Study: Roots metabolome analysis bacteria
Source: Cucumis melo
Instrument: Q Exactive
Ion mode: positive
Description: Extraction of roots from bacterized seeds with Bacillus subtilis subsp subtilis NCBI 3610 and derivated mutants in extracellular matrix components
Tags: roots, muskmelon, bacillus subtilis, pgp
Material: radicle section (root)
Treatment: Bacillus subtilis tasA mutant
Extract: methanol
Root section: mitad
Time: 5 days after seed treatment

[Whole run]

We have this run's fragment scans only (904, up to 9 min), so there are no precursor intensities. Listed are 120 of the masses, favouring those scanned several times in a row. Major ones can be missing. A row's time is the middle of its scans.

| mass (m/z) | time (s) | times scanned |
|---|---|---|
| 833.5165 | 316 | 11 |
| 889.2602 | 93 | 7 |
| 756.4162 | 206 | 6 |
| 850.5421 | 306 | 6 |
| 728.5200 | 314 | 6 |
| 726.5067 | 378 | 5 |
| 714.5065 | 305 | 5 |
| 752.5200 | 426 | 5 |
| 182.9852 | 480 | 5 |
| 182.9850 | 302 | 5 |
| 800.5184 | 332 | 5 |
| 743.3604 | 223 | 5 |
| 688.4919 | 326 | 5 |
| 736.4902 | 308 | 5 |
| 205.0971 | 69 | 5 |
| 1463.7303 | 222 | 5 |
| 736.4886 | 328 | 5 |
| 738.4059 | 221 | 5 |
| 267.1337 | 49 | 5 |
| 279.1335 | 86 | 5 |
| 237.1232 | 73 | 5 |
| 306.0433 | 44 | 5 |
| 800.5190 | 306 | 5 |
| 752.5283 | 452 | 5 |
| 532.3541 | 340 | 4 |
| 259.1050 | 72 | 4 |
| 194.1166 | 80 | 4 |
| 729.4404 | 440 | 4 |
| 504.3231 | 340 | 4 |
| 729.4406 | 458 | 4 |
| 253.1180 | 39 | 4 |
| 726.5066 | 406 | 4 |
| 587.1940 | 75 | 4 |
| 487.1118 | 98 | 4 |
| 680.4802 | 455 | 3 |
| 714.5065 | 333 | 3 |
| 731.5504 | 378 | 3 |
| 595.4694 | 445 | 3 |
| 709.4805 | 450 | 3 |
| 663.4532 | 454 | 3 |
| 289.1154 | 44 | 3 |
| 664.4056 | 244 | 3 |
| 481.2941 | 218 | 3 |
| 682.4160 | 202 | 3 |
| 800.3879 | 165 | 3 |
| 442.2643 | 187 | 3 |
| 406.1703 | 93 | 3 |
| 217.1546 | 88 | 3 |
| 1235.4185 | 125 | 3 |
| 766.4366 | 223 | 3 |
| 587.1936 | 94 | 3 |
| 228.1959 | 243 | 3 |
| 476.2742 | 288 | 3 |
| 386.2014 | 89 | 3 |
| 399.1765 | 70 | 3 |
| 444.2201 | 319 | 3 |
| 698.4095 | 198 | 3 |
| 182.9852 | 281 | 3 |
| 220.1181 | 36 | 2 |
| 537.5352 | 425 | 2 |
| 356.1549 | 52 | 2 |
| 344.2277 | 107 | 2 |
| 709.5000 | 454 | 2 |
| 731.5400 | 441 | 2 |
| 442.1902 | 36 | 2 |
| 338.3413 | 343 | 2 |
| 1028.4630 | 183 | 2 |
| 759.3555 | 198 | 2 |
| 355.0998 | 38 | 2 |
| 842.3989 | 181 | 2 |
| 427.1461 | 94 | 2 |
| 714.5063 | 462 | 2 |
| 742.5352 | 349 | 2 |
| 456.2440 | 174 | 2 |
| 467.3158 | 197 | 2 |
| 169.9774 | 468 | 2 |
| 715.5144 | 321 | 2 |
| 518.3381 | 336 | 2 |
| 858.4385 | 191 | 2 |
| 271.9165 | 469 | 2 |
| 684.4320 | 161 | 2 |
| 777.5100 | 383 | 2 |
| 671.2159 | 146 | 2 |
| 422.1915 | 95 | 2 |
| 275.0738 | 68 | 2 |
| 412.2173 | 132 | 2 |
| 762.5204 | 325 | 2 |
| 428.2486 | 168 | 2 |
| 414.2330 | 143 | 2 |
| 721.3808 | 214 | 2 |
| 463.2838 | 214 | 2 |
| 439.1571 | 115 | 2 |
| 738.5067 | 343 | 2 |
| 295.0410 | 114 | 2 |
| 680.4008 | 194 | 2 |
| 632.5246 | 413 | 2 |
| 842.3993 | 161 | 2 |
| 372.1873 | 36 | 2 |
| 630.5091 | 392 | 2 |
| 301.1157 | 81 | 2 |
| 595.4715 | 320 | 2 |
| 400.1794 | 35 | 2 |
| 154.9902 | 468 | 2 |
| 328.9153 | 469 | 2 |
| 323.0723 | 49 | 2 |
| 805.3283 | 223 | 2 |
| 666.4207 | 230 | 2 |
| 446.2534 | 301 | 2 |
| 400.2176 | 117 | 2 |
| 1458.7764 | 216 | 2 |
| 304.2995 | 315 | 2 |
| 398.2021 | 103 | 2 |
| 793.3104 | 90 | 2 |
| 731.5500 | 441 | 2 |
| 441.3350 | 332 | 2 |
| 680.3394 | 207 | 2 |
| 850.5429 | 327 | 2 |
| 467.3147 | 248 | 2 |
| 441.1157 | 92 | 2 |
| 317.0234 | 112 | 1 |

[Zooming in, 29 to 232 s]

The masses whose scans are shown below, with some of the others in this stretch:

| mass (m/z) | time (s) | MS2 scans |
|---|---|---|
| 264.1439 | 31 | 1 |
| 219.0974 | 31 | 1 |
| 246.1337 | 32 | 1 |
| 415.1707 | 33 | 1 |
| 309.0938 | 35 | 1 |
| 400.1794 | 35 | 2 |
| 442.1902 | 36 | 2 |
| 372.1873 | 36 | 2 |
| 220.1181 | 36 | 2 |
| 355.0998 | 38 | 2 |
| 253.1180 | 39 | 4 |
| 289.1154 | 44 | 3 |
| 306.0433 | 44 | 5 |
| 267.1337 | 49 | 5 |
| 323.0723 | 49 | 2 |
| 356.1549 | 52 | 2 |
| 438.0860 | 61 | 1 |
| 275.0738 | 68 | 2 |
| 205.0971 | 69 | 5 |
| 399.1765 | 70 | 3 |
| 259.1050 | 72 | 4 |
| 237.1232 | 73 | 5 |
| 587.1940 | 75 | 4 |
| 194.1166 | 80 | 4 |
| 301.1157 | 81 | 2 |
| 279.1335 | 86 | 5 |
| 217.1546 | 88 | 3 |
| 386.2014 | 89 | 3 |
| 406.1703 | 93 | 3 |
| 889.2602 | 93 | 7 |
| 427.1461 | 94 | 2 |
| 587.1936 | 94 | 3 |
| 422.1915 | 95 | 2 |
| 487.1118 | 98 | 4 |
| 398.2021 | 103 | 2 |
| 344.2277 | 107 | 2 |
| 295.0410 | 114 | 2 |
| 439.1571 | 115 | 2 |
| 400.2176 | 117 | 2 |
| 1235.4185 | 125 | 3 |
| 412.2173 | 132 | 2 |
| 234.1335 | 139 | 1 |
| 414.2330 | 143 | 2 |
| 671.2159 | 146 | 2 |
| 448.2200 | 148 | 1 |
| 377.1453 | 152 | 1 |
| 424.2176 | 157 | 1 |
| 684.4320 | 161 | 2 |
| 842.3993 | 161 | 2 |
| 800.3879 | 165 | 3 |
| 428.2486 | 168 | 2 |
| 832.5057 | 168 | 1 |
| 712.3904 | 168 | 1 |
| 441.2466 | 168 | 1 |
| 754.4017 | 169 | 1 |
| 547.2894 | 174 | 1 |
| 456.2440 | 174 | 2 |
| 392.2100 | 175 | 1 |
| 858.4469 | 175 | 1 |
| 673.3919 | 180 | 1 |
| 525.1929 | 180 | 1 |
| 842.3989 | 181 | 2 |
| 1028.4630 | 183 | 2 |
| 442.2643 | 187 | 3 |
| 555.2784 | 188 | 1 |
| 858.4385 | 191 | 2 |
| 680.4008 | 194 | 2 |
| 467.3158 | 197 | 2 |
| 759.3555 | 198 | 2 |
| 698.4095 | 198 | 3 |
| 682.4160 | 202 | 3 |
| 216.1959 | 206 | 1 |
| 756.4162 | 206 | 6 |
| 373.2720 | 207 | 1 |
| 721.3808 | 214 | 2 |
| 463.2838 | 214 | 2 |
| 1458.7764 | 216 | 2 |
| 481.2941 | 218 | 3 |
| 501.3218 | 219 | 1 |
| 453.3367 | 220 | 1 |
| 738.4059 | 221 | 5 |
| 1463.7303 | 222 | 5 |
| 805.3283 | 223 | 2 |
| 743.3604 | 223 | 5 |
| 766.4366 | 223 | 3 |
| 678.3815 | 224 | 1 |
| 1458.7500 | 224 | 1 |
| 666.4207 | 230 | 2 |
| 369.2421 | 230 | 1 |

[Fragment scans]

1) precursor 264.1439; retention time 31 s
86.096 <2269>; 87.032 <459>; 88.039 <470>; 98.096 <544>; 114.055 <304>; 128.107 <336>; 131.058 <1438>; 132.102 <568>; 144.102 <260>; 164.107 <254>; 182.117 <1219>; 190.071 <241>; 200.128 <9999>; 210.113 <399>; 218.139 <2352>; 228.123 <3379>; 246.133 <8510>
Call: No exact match. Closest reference: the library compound, CC(C)CC(NC(C=O)C(O)C(O)C(O)CO)C(=O)O ([M+H]+ 294.1547), shifted by -30.0106 (-CH2O). Likely C11H21NO6, observed as [M+H]+. The scaffold is a hypothesis.
Peaks: 246.133 C11H20NO5+ | 228.123 C11H18NO4+ | 218.139 C10H20NO4+ | 210.113 C11H16NO3+ | 200.128 C10H18NO3+ | 190.071 C7H12NO5+ | 182.117 C10H16NO2+ | 164.107 C10H14NO+ | 144.102 C7H14NO2+ | 132.102 C6H14NO2+ | 128.107 C7H14NO+ | 114.055 C5H8NO2+ | 98.096 C6H12N+ | 88.039 C3H6NO2+ | 86.096 C5H12N+

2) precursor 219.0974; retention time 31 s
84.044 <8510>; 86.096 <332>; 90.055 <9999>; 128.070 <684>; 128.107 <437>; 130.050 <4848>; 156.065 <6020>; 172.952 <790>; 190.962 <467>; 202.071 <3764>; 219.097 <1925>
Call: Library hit: Gamma-Glutamylalanine; C8H14N2O5; [M+H]+; CC(NC(=O)CCC(N)C(=O)O)C(=O)O.
Peaks: 219.097 C8H15N2O5+ precursor | 202.071 C8H12NO5+ | 156.065 C7H10NO3+ | 130.050 C5H8NO3+ | 128.070 C6H10NO2+ | 90.055 C3H8NO2+ | 84.044 C4H6NO+

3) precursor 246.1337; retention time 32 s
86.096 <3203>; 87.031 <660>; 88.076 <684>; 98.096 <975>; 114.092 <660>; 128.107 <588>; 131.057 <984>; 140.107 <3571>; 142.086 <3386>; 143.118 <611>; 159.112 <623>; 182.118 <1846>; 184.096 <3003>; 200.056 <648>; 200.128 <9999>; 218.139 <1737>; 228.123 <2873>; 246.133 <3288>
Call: Comes out with scan 1, and the two masses fit one molecule, C11H21NO6, as [M+H]+ there and [M+H-H2O]+ here. The ion is then C11H20NO5+.
Peaks: 246.133 C11H20NO5+ precursor | 228.123 C11H18NO4+ | 218.139 C10H20NO4+ | 200.128 C10H18NO3+ | 184.096 C9H14NO3+ | 182.118 C10H16NO2+ | 142.086 C7H12NO2+ | 140.107 C8H14NO+ | 128.107 C7H14NO+ | 114.092 C6H12NO+ | 98.096 C6H12N+ | 88.076 C4H10NO+ | 86.096 C5H12N+

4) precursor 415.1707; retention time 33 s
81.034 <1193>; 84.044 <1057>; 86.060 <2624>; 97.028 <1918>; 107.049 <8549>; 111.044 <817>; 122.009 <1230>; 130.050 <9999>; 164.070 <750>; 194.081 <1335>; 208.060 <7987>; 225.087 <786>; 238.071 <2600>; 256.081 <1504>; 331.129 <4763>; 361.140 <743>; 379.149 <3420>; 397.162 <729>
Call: Likely formula C18H26N2O9 ([M+H]+, ion C18H27N2O9+). (p = 0.96).
Peaks: 379.149 C18H23N2O7+ | 361.140 C18H21N2O6+ | 331.129 C17H19N2O5+ | 256.081 C11H14NO6+ | 238.071 C11H12NO5+ | 225.087 C10H13N2O4+ | 208.060 C10H10NO4+ | 194.081 C10H12NO3+ | 164.070 C9H10NO2+ | 130.050 C5H8NO3+ | 122.009 C2H4NO5+ | 111.044 C6H7O2+ | 107.049 C7H7O+ | 97.028 C5H5O2+ | 86.060 C4H8NO+ | 84.044 C4H6NO+ | 81.034 C5H5O+

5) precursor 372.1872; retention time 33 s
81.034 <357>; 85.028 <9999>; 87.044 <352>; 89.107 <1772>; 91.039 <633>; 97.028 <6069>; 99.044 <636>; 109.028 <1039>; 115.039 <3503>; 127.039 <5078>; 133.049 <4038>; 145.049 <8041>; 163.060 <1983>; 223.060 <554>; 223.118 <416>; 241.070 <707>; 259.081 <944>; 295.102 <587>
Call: Likely formula C14H26O10 ([M+NH4]+, ion C14H30NO10+). (p = 0.94). Likely class: Organooxygen compounds.
Peaks: 295.102 C11H19O9+ | 259.081 C11H15O7+ | 241.070 C11H13O6+ | 223.118 C9H19O6+ | 163.060 C6H11O5+ | 145.049 C6H9O4+ | 133.049 C5H9O4+ | 127.039 C6H7O3+ | 115.039 C5H7O3+ | 109.028 C6H5O2+ | 99.044 C5H7O2+ | 97.028 C5H5O2+ | 91.039 C3H7O3+ | 85.028 C4H5O2+
Possible structures for C14H26O10 [M+NH4]+ (probability): CCCOC1OC(COC2OCC(O)C(O)C2O)C(O)C(O)C1O (0.17) | CC(C)OC1OC(COC2OCC(O)C(O)C2O)C(O)C(O)C1O (0.04) | CC(C)OC1OC(COC2OCC(O)(CO)C2O)C(O)C(O)C1O (0.03) | other (0.76)

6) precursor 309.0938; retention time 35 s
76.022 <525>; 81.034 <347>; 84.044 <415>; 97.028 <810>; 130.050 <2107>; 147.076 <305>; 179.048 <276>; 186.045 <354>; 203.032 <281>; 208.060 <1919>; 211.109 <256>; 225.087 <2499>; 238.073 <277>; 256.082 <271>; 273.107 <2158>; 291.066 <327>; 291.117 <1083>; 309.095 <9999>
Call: Fragments with one fitting formula: 147.076 C5H11N2O3+, 130.050 C5H8NO3+, 97.028 C5H5O2+, 84.044 C4H6NO+, 81.034 C5H5O+. Possible markers: 84.044 (glutamate or glutamine fragment).

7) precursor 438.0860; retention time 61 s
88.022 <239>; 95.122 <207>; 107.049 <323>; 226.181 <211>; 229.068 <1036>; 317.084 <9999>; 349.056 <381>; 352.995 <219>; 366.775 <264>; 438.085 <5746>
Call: Ranked ion formulas (unconfirmed): C14H25NNaO9S2+, score 0.55; C19H20NO9S+, score 0.34. Top candidate: [M+Na]+ of C14H25NO9S2.

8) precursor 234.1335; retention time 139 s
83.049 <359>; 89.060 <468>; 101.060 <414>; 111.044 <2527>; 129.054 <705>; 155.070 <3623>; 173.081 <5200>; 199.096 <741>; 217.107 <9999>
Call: Ion formula C10H20NO5+; adduct and structure open. (p = 1.00).
Peaks: 217.107 C10H17O5+ | 199.096 C10H15O4+ | 173.081 C8H13O4+ | 155.070 C8H11O3+ | 129.054 C6H9O3+ | 111.044 C6H7O2+ | 101.060 C5H9O2+ | 89.060 C4H9O2+

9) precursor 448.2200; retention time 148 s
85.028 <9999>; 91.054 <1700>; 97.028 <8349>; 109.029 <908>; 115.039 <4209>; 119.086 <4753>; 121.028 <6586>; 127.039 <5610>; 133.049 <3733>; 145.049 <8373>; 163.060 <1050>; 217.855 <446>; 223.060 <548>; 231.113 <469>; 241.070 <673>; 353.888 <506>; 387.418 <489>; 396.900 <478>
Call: Fragments with one fitting formula: 163.060 C6H11O5+, 145.049 C6H9O4+, 133.049 C5H9O4+, 127.039 C6H7O3+, 119.086 C9H11+, 115.039 C5H7O3+, 109.029 C6H5O2+, 97.028 C5H5O2+, 91.054 C7H7+, 85.028 C4H5O2+. Possible markers: 91.054 (benzyl or tropylium).

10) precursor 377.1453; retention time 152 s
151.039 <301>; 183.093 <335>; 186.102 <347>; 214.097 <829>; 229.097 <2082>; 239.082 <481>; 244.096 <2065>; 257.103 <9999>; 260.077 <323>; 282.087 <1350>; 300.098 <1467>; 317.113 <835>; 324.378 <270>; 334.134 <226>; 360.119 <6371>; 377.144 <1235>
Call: Ion formula C17H21N4O6+; adduct and structure open. (p = 1.00).
Peaks: 377.144 C17H21N4O6+ precursor | 360.119 C17H18N3O6+ | 317.113 C16H17N2O5+ | 300.098 C15H14N3O4+ | 282.087 C15H12N3O3+ | 257.103 C13H13N4O2+ | 244.096 C12H12N4O2+• | 239.082 C14H11N2O2+ | 229.097 C13H13N2O2+ | 214.097 C12H12N3O+

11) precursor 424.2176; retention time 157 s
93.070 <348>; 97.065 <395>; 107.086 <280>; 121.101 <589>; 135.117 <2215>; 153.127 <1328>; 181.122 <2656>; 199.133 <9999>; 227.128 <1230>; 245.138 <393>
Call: Likely formula C18H30O10 ([M+NH4]+, ion C18H34NO10+). (p = 0.92).
Peaks: 227.128 C12H19O4+ | 199.133 C11H19O3+ | 181.122 C11H17O2+ | 153.127 C10H17O+ | 135.117 C10H15+ | 121.101 C9H13+

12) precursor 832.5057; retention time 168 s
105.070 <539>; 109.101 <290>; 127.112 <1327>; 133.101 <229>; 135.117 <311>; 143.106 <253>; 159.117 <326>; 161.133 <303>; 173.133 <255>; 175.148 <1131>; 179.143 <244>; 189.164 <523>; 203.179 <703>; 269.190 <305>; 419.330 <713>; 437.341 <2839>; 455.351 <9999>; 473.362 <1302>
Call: Likely formula C42H70O15 ([M+NH4]+, ion C42H74NO15+). (p = 0.95). Likely class: Steroids and steroid derivatives.
Peaks: 473.362 C30H49O4+ | 455.351 C30H47O3+ | 437.341 C30H45O2+ | 419.330 C30H43O+ | 203.179 C15H23+ | 189.164 C14H21+ | 175.148 C13H19+ | 127.112 C8H15O+ | 105.070 C8H9+

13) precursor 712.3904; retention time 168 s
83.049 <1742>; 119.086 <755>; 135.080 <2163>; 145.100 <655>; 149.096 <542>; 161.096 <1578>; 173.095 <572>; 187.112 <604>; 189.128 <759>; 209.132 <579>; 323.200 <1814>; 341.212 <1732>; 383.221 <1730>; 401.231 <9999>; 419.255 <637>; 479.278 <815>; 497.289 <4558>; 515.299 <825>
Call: Likely formula C36H54O13 ([M+NH4]+, ion C36H58NO13+). (p = 0.94).
Peaks: 515.299 C30H43O7+ | 401.231 C24H33O5+ | 383.221 C24H31O4+ | 341.212 C22H29O3+ | 323.200 C22H27O2+ | 209.132 C16H17+ | 189.128 C13H17O+ | 187.112 C13H15O+ | 173.095 C12H13O+ | 161.096 C11H13O+ | 149.096 C10H13O+ | 145.100 C11H13+ | 135.080 C9H11O+ | 119.086 C9H11+ | 83.049 C5H7O+

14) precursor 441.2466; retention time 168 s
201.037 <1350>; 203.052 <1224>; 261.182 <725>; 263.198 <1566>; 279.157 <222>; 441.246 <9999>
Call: Likely formula C21H38O8 ([M+Na]+, ion C21H38NaO8+). (p = 0.99).
Peaks: 441.246 C21H38NaO8+ precursor | 279.157 C14H24NaO4+ | 263.198 C15H28NaO2+ | 261.182 C15H26NaO2+ | 203.052 C6H12NaO6+ | 201.037 C6H10NaO6+

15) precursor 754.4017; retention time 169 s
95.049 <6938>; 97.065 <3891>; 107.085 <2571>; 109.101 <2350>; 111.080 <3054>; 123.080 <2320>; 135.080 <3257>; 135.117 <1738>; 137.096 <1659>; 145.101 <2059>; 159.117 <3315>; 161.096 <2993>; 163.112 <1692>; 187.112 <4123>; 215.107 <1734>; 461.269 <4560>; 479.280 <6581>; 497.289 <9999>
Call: Best ion formula, uncertain: C38H60NO14+. (p = 0.76).
Peaks: 497.289 C30H41O6+ | 215.107 C14H15O2+ | 187.112 C13H15O+ | 163.112 C11H15O+ | 161.096 C11H13O+ | 159.117 C12H15+ | 145.101 C11H13+ | 137.096 C9H13O+ | 135.117 C10H15+ | 135.080 C9H11O+ | 123.080 C8H11O+ | 111.080 C7H11O+ | 109.101 C8H13+ | 107.085 C8H11+ | 97.065 C6H9O+ | 95.049 C6H7O+

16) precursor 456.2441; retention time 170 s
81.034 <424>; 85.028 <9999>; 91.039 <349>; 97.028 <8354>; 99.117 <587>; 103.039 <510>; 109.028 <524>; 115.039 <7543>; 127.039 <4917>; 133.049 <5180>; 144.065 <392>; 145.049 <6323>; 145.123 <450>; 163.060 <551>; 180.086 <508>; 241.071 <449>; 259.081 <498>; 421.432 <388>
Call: Likely formula C19H34O11 ([M+NH4]+, ion C19H38NO11+). (p = 0.99).
Peaks: 241.071 C11H13O6+ | 180.086 C6H14NO5+ | 163.060 C6H11O5+ | 145.123 C8H17O2+ | 145.049 C6H9O4+ | 133.049 C5H9O4+ | 127.039 C6H7O3+ | 115.039 C5H7O3+ | 109.028 C6H5O2+ | 103.039 C4H7O3+ | 99.117 C7H15+ | 97.028 C5H5O2+ | 85.028 C4H5O2+ | 81.034 C5H5O+

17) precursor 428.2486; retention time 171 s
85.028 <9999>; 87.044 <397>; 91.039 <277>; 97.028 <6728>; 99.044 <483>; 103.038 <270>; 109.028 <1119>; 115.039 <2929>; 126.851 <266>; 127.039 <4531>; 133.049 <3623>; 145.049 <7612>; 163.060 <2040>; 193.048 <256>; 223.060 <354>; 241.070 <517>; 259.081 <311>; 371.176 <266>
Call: Likely formula C18H34O10 ([M+NH4]+, ion C18H38NO10+). (p = 1.00).
Peaks: 163.060 C6H11O5+ | 145.049 C6H9O4+ | 133.049 C5H9O4+ | 127.039 C6H7O3+ | 115.039 C5H7O3+ | 109.028 C6H5O2+ | 99.044 C5H7O2+ | 97.028 C5H5O2+ | 85.028 C4H5O2+

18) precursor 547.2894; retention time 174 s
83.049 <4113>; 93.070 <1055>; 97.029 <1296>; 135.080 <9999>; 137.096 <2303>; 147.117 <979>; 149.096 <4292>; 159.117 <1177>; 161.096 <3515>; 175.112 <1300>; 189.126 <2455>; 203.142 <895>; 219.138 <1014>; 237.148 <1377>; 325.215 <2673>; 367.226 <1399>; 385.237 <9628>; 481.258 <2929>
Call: Ion formula C30H43O9+; adduct and structure open. (p = 0.97).
Peaks: 481.258 C29H37O6+ | 385.237 C24H33O4+ | 367.226 C24H31O3+ | 325.215 C22H29O2+ | 237.148 C14H21O3+ | 219.138 C14H19O2+ | 189.126 C13H17O+ | 175.112 C12H15O+ | 161.096 C11H13O+ | 159.117 C12H15+ | 149.096 C10H13O+ | 147.117 C11H15+ | 137.096 C9H13O+ | 135.080 C9H11O+ | 97.029 C5H5O2+ | 93.070 C7H9+ | 83.049 C5H7O+
Possible structures for C30H44O10 [M+H-H2O]+ (probability): CC(=O)C1C(O)CC2(C)C3CC=C4C(CC(OC5OC(CO)C(O)C(O)C5O)C(=O)C4(C)C)C3(C)C(=O)CC12C (0.25) | other (0.75)

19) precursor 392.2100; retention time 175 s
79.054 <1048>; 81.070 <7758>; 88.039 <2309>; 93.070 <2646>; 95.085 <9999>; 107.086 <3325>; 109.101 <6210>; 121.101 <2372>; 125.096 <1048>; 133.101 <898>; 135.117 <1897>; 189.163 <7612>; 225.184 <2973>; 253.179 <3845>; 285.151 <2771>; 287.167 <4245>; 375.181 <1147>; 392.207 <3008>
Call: Likely formula C18H33NO6S ([M+H]+, ion C18H34NO6S+). (p = 0.97).
Peaks: 392.207 C18H34NO6S+ precursor | 287.167 C15H27O3S+ | 253.179 C15H25O3+ | 225.184 C14H25O2+ | 189.163 C14H21+ | 135.117 C10H15+ | 133.101 C10H13+ | 125.096 C8H13O+ | 121.101 C9H13+ | 109.101 C8H13+ | 107.086 C8H11+ | 95.085 C7H11+ | 93.070 C7H9+ | 88.039 C3H6NO2+ | 81.070 C6H9+ | 79.054 C6H7+

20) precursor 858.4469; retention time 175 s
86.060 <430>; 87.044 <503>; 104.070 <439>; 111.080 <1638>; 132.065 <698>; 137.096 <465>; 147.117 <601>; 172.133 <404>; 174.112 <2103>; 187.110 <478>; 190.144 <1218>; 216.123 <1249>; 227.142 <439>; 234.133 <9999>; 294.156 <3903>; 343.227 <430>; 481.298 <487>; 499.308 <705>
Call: Ion formula C42H68NO17+; adduct and structure open. (p = 0.92). Likely class: Steroids and steroid derivatives.
Peaks: 343.227 C22H31O3+ | 234.133 C10H20NO5+ | 227.142 C16H19O+ | 216.123 C10H18NO4+ | 190.144 C9H20NO3+ | 174.112 C8H16NO3+ | 172.133 C9H18NO2+ | 147.117 C11H15+ | 137.096 C9H13O+ | 132.065 C5H10NO3+ | 111.080 C7H11O+ | 104.070 C4H10NO2+ | 87.044 C4H7O2+ | 86.060 C4H8NO+

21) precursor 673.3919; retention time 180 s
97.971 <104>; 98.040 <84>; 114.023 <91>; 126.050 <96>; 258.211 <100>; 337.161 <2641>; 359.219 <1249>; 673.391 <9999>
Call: Ion formula C36H58NaO10+; adduct and structure open. (p = 0.95).
Peaks: 673.391 C36H58NaO10+ precursor | 359.219 C20H32NaO4+ | 337.161 C16H26NaO6+

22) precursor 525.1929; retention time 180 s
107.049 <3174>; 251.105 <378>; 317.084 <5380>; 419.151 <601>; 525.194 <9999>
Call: Likely formula C23H34O12 ([M+Na]+, ion C23H34NaO12+). (p = 0.73).
Peaks: 525.194 C23H34NaO12+ precursor | 419.151 C16H28NaO11+ | 317.084 C11H18NaO9+ | 251.105 C17H15O2+ | 107.049 C7H7O+

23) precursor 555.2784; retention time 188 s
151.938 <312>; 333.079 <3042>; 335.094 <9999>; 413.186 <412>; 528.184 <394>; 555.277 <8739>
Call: Best ion formula, uncertain: C26H44NaO11+. A better scan would help confirm this. (p = 0.74).
Peaks: 555.277 C26H44NaO11+ precursor | 335.094 C11H20NaO10+ | 333.079 C11H18NaO10+

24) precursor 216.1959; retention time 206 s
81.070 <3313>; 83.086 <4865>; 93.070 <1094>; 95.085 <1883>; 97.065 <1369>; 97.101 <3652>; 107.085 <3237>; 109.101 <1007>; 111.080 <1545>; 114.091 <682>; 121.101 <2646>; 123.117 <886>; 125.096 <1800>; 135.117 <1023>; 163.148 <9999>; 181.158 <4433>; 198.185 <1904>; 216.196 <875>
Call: Ion formula C12H26NO2+; adduct and structure open. (p = 1.00).
Peaks: 216.196 C12H26NO2+ precursor | 198.185 C12H24NO+ | 181.158 C12H21O+ | 163.148 C12H19+ | 135.117 C10H15+ | 123.117 C9H15+ | 121.101 C9H13+ | 114.091 C6H12NO+ | 111.080 C7H11O+ | 109.101 C8H13+ | 107.085 C8H11+ | 97.101 C7H13+ | 97.065 C6H9O+ | 95.085 C7H11+ | 93.070 C7H9+ | 83.086 C6H11+ | 81.070 C6H9+

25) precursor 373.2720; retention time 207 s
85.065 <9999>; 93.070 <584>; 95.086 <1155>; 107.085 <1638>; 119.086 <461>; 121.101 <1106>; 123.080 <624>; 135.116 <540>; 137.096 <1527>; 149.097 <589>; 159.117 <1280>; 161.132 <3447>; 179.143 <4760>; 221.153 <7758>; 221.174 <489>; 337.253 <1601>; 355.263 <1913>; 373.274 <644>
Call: Likely formula C24H36O3 ([M+H]+, ion C24H37O3+). (p = 0.78).
Peaks: 373.274 C24H37O3+ precursor | 355.263 C24H35O2+ | 337.253 C24H33O+ | 221.153 C14H21O2+ | 179.143 C12H19O+ | 161.132 C12H17+ | 159.117 C12H15+ | 149.097 C10H13O+ | 137.096 C9H13O+ | 135.116 C10H15+ | 123.080 C8H11O+ | 121.101 C9H13+ | 119.086 C9H11+ | 107.085 C8H11+ | 95.086 C7H11+ | 93.070 C7H9+ | 85.065 C5H9O+
Possible structures for C24H36O3 [M+H]+ (probability): CC(=O)C1CCC2(C)C3CC=C4C(CCC(O)C4(C)C)C3(C)C(=O)CC12C (in silico) (0.13) | CC(=O)C1CCC2(C)C3CCC4(C)CC(=O)CCC4(C)C3(C)C(=O)CC12C (0.06) | other (0.81)

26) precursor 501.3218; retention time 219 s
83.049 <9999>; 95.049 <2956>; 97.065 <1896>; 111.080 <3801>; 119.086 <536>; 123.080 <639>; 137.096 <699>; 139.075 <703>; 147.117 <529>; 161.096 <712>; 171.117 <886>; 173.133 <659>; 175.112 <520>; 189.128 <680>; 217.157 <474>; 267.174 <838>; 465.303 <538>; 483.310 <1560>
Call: Ion formula C30H45O6+; adduct and structure open. (p = 1.00). Likely class: Steroids and steroid derivatives.
Peaks: 483.310 C30H43O5+ | 267.174 C19H23O+ | 189.128 C13H17O+ | 175.112 C12H15O+ | 173.133 C13H17+ | 171.117 C13H15+ | 161.096 C11H13O+ | 147.117 C11H15+ | 139.075 C8H11O2+ | 137.096 C9H13O+ | 123.080 C8H11O+ | 119.086 C9H11+ | 111.080 C7H11O+ | 97.065 C6H9O+ | 95.049 C6H7O+ | 83.049 C5H7O+

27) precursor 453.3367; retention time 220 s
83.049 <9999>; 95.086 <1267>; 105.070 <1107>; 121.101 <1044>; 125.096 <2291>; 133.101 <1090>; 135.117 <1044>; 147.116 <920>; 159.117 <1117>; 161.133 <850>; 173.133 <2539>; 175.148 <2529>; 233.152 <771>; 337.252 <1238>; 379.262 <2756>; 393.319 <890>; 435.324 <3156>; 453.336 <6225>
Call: Ion formula C30H45O3+; adduct and structure open. (p = 1.00).
Peaks: 453.336 C30H45O3+ precursor | 435.324 C30H43O2+ | 379.262 C26H35O2+ | 337.252 C24H33O+ | 175.148 C13H19+ | 173.133 C13H17+ | 161.133 C12H17+ | 159.117 C12H15+ | 147.116 C11H15+ | 135.117 C10H15+ | 133.101 C10H13+ | 125.096 C8H13O+ | 121.101 C9H13+ | 105.070 C8H9+ | 95.086 C7H11+ | 83.049 C5H7O+

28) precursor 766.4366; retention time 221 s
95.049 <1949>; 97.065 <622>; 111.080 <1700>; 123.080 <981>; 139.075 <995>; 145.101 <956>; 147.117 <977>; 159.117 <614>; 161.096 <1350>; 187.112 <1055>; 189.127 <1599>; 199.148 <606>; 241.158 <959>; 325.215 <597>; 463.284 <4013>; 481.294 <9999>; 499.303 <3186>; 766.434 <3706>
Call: Likely formula C40H60O13 ([M+NH4]+, ion C40H64NO13+). (p = 0.94). Likely class: Steroids and steroid derivatives.
Peaks: 766.434 C40H64NO13+ precursor | 481.294 C30H41O5+ | 325.215 C22H29O2+ | 241.158 C17H21O+ | 199.148 C15H19+ | 189.127 C13H17O+ | 187.112 C13H15O+ | 161.096 C11H13O+ | 159.117 C12H15+ | 147.117 C11H15+ | 145.101 C11H13+ | 139.075 C8H11O2+ | 123.080 C8H11O+ | 111.080 C7H11O+ | 97.065 C6H9O+ | 95.049 C6H7O+

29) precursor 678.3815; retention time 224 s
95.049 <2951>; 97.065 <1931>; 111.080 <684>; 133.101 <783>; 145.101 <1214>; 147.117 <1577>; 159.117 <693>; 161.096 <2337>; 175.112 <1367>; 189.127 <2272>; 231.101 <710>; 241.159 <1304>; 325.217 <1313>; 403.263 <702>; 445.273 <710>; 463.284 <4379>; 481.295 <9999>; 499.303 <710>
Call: Ion formula C36H56NO11+; adduct and structure open. (p = 0.99).
Peaks: 481.295 C30H41O5+ | 325.217 C22H29O2+ | 241.159 C17H21O+ | 231.101 C14H15O3+ | 189.127 C13H17O+ | 175.112 C12H15O+ | 161.096 C11H13O+ | 159.117 C12H15+ | 147.117 C11H15+ | 145.101 C11H13+ | 133.101 C10H13+ | 111.080 C7H11O+ | 97.065 C6H9O+ | 95.049 C6H7O+

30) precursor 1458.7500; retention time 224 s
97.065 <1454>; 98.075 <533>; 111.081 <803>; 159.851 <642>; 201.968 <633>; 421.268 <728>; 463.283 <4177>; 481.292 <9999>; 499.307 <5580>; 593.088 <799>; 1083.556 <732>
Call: Fragments with one fitting formula: 111.081 C7H11O+, 97.065 C6H9O+.

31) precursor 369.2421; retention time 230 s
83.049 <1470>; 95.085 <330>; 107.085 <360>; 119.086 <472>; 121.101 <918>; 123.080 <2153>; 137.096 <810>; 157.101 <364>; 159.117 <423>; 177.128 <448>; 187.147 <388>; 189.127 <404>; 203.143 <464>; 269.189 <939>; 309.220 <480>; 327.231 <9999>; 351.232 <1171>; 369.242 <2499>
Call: Ion formula C24H33O3+; adduct and structure open. (p = 1.00).
Peaks: 369.242 C24H33O3+ precursor | 351.232 C24H31O2+ | 327.231 C22H31O2+ | 309.220 C22H29O+ | 269.189 C19H25O+ | 203.143 C14H19O+ | 189.127 C13H17O+ | 177.128 C12H17O+ | 159.117 C12H15+ | 137.096 C9H13O+ | 123.080 C8H11O+ | 121.101 C9H13+ | 119.086 C9H11+ | 83.049 C5H7O+

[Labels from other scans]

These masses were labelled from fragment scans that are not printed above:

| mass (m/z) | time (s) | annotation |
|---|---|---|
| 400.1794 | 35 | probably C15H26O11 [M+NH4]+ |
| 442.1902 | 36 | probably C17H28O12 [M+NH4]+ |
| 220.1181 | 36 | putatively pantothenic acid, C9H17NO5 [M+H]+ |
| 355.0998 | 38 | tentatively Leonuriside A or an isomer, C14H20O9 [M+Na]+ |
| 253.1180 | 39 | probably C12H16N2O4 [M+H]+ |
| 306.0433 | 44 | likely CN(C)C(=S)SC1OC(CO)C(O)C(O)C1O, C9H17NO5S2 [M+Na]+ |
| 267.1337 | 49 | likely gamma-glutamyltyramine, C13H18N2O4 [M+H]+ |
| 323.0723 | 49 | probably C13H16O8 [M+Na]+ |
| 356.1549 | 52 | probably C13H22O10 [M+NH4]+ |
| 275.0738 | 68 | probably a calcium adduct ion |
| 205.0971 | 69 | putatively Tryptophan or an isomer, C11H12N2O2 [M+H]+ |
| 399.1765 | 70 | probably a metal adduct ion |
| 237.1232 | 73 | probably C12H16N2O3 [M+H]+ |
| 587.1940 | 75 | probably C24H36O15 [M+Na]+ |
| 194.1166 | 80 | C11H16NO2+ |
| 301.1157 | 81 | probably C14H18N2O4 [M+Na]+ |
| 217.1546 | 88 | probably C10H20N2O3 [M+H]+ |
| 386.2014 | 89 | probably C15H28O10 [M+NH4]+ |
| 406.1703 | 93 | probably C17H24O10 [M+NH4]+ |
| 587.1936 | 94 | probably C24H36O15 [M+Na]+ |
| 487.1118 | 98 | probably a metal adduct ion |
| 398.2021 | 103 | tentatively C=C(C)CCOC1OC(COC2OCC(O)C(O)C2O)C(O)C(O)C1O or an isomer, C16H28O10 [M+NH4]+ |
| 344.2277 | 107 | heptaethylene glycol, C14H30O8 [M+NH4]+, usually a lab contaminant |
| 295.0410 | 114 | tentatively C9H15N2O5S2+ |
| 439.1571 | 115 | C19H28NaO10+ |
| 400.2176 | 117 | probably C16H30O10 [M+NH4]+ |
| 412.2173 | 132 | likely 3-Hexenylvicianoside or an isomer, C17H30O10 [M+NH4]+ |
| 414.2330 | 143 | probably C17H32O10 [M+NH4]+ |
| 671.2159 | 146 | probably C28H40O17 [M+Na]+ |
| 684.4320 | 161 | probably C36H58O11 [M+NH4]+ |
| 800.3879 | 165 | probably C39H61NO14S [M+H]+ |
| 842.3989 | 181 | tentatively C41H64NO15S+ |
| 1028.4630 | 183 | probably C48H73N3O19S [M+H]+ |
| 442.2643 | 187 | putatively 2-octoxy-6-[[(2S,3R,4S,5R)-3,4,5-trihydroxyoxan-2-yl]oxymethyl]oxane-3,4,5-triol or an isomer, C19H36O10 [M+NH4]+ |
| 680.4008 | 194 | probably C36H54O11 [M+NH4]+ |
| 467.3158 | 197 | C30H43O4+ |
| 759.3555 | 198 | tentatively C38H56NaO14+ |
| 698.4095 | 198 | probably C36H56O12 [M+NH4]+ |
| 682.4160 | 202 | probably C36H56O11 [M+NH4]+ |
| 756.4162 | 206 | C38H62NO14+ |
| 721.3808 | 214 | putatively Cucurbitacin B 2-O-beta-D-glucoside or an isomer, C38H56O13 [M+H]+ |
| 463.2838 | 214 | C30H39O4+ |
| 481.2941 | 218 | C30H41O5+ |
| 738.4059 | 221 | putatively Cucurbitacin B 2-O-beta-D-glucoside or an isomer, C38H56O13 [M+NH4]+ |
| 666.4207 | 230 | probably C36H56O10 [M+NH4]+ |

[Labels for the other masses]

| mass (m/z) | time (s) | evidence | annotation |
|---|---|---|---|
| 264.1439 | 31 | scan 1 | probably C11H21NO6 [M+H]+ |
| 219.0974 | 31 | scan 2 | putatively Gamma-Glutamylalanine, C8H14N2O5 [M+H]+ |
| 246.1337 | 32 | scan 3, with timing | probably [M+H-H2O]+ of the molecule that gives 264.1439 (C11H21NO6) |
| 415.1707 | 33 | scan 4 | probably C18H26N2O9 [M+H]+ |
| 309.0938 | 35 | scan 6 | no label |
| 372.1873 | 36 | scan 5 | probably C14H26O10 [M+NH4]+ |
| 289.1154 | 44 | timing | probably [M+Na]+ of the molecule that gives 267.1337 (likely gamma-glutamyltyramine) |
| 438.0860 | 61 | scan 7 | no label |
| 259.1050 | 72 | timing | probably [M+Na]+ of the molecule that gives 237.1232 (C12H16N2O3) |
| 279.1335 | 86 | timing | probably [M+H]+ of the molecule that gives 301.1157 (C14H18N2O4) |
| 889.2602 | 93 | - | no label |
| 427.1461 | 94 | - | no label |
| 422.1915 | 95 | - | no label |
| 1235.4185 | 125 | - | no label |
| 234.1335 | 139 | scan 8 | C10H20NO5+ |
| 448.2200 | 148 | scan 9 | no label |
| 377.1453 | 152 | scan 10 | C17H21N4O6+ |
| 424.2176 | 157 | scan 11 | probably C18H30O10 [M+NH4]+ |
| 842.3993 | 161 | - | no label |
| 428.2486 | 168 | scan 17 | probably C18H34O10 [M+NH4]+ |
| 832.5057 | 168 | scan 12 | probably C42H70O15 [M+NH4]+ |
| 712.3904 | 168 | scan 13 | probably C36H54O13 [M+NH4]+ |
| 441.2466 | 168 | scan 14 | probably C21H38O8 [M+Na]+ |
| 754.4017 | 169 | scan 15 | tentatively C38H60NO14+ |
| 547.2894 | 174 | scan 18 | C30H43O9+ |
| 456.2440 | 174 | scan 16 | probably C19H34O11 [M+NH4]+ |
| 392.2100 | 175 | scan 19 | probably C18H33NO6S [M+H]+ |
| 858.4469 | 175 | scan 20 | C42H68NO17+ |
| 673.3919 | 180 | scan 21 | C36H58NaO10+ |
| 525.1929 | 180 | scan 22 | probably C23H34O12 [M+Na]+ |
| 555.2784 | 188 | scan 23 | tentatively C26H44NaO11+ |
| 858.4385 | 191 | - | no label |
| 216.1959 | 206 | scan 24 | C12H26NO2+ |
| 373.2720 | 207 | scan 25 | probably C24H36O3 [M+H]+ |
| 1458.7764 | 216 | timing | probably [2M+NH4]+ of the molecule that gives 721.3808 (putatively Cucurbitacin B 2-O-beta-D-glucoside or an isomer) |
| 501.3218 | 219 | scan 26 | C30H45O6+ |
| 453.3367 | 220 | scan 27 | C30H45O3+ |
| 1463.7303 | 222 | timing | probably [2M+Na]+ of the molecule that gives 738.4059 (putatively Cucurbitacin B 2-O-beta-D-glucoside or an isomer) |
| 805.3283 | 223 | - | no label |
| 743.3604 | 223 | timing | probably [M+Na]+ of the molecule that gives 738.4059 (putatively Cucurbitacin B 2-O-beta-D-glucoside or an isomer) |
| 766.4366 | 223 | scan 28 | probably C40H60O13 [M+NH4]+ |
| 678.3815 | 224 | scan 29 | C36H56NO11+ |
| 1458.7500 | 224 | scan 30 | no label |
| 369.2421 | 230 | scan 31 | C24H33O3+ |

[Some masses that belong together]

- At 31 s, 2 masses probably come from one molecule, C11H21NO6: 264.1439 [M+H]+ and 246.1337 [M+H-H2O]+.
- At 49 s, 2 masses probably come from one molecule, likely gamma-glutamyltyramine (C13H18N2O4): 267.1337 [M+H]+ and 289.1154 [M+Na]+.
- At 73 s, 2 masses probably come from one molecule, C12H16N2O3: 237.1232 [M+H]+ and 259.1050 [M+Na]+.
- At 81 s, 2 masses probably come from one molecule, C14H18N2O4: 301.1157 [M+Na]+ and 279.1335 [M+H]+.
- At 214 s, 2 masses probably come from one molecule, putatively Cucurbitacin B 2-O-beta-D-glucoside or an isomer (C38H56O13): 721.3808 [M+H]+ and 1458.7764 [2M+NH4]+.
- At 221 s, 3 masses probably come from one molecule, putatively Cucurbitacin B 2-O-beta-D-glucoside or an isomer (C38H56O13): 738.4059 [M+NH4]+, 743.3604 [M+Na]+ and 1463.7303 [2M+Na]+.